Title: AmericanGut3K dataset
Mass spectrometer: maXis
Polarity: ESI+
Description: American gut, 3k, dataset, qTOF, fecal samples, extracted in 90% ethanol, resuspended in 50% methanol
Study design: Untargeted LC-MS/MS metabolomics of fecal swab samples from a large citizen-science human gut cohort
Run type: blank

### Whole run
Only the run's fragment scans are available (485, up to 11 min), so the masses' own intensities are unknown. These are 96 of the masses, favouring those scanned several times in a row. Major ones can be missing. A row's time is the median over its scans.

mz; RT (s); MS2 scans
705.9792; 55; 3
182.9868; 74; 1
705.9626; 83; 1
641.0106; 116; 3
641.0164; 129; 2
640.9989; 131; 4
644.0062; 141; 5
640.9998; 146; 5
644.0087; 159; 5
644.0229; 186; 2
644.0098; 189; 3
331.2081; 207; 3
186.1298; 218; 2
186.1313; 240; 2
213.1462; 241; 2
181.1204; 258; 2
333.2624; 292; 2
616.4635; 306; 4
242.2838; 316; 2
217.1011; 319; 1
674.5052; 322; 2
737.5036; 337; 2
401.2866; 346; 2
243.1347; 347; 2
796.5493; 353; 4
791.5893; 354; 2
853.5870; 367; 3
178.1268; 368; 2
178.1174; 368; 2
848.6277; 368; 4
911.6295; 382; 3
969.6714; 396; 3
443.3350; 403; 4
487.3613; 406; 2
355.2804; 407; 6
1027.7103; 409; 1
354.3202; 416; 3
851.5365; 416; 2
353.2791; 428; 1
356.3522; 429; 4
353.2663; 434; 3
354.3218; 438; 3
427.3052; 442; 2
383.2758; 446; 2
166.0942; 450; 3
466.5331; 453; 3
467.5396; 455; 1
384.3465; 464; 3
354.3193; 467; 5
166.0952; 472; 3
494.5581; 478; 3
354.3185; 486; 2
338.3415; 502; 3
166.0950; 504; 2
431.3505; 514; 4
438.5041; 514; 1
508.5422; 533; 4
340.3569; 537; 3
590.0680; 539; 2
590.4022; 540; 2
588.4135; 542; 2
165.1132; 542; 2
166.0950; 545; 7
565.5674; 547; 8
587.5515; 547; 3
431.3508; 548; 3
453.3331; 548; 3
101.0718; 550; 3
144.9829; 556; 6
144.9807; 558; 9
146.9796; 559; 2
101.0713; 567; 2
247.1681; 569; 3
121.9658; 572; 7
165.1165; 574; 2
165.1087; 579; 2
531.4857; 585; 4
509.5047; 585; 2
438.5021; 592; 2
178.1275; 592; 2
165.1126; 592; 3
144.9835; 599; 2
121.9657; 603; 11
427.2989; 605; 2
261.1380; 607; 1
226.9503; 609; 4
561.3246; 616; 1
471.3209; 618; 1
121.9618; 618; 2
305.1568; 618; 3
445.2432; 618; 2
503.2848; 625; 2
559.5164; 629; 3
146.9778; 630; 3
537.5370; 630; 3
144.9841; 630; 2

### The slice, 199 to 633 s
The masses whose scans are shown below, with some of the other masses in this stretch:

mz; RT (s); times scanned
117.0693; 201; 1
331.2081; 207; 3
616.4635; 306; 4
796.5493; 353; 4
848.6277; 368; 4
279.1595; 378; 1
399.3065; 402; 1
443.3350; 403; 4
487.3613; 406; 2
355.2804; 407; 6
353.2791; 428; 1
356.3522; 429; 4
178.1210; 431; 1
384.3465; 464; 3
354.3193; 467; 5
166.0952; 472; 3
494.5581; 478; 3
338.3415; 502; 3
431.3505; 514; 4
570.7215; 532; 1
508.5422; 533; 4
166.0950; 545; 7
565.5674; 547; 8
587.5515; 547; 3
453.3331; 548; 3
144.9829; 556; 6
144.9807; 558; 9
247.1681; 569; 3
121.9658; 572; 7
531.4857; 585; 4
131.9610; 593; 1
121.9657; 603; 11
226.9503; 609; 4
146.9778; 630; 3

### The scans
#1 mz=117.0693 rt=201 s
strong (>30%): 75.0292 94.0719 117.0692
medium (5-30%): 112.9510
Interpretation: Tentative composition C9H9+. This scan alone may not settle the call. Much of the strong signal is not assigned to this ion.

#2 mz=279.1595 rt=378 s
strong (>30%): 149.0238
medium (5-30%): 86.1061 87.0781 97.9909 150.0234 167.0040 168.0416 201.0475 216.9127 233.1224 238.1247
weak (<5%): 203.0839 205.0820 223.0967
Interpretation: C16H23O4+; most likely C16H22O4 as [M+H]+. No structure assigned.
Fragment ions:
  149.0238 = C8H5O3+ (C8H18O lost)
  223.0967 = C12H15O4+ (C4H8 lost)
Possible structures for C16H22O4 [M+H]+ (probability):
  Dibutyl phthalate, CCCCOC(=O)c1ccccc1C(=O)OCCCC 44%
  Diisobutyl phthalate, CC(C)COC(=O)c1ccccc1C(=O)OCC(C)C 4%
  other 52%

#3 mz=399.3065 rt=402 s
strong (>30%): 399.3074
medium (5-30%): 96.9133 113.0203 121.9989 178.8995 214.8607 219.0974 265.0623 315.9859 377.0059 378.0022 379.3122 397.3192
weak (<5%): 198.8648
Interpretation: Tentative composition C21H44NaO5+. This ion alone may not settle the call.

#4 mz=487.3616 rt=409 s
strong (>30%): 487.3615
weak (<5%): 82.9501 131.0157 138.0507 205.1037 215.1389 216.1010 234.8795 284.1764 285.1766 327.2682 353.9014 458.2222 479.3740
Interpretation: Tentative composition C25H52NaO7+. This ion alone may not settle the call.

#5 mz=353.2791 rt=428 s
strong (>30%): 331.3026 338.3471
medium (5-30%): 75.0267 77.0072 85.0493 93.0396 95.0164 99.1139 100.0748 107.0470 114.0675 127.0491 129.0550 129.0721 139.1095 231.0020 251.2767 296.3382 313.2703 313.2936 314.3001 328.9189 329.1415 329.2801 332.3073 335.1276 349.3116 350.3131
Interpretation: Small ions: 129.0550 C6H9O3+.

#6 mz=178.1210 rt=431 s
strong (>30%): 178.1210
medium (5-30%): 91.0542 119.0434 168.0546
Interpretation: C9H17NNaO+; most likely C9H17NO as [M+Na]+. No structure assigned. This scan alone may not settle the call.
Fragment ions:
  91.0542 = C7H7+
  178.1210 = C9H17NNaO+ precursor
Possible structures for C9H17NO [M+Na]+ (probability):
  3-hexoxypropanenitrile, CCCCCCOCCC#N 8%
  3-(2-ethylbutoxy)propanenitrile, CCC(CC)COCCC#N 3%
  other 89%

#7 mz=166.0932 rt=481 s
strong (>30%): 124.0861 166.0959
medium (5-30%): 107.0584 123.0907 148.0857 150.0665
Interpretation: Not annotated.

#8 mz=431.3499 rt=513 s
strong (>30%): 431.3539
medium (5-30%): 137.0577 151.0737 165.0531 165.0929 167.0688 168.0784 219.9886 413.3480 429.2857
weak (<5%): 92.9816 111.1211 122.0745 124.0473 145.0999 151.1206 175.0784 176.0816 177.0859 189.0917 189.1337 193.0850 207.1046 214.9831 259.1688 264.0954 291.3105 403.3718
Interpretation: Tentative composition C28H47O3+. This scan alone may not settle the call.

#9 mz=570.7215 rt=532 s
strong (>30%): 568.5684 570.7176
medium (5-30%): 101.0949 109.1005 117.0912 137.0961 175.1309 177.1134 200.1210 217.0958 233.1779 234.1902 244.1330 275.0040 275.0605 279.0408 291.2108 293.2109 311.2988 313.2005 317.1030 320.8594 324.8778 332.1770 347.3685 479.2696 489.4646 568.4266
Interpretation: Small ions: 137.0961 C9H13O+, 117.0912 C6H13O2+, 109.1005 C8H13+.

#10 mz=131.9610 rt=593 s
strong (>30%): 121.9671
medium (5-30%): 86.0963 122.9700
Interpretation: Likely inorganic or metal-containing ion.

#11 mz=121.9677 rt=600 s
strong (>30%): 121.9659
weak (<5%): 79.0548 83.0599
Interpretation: Likely inorganic or metal-containing ion. This scan alone may not settle the call.

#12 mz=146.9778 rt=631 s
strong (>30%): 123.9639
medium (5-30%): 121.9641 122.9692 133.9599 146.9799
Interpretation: Likely inorganic or metal-containing ion.

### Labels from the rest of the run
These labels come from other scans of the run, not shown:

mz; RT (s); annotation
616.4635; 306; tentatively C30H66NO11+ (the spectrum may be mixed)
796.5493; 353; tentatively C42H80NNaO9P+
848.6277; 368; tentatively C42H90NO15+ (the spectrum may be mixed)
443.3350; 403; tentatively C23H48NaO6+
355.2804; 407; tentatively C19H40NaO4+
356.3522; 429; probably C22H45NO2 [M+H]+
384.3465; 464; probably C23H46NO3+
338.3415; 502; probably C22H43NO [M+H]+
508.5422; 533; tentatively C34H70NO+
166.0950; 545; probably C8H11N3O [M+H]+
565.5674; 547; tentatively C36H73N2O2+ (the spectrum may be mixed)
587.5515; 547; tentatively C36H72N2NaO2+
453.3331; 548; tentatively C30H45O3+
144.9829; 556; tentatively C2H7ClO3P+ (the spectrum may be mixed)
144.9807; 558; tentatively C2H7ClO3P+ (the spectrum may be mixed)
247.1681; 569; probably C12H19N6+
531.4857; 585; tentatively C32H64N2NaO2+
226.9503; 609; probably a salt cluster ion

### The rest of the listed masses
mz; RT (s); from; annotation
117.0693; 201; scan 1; tentatively C9H9+ (the spectrum may be mixed)
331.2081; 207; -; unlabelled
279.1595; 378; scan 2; probably C16H22O4 [M+H]+
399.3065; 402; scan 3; tentatively C21H44NaO5+
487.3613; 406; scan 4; tentatively C25H52NaO7+
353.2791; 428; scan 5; unlabelled
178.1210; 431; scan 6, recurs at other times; probably C9H17NO [M+Na]+ (perhaps background, or a peak's tail)
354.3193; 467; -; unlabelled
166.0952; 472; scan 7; unlabelled
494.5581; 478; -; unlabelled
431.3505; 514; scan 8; tentatively C28H47O3+
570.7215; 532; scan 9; unlabelled
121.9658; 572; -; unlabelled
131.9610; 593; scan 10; probably an inorganic or metal-containing ion
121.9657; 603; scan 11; probably an inorganic or metal-containing ion
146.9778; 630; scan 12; probably an inorganic or metal-containing ion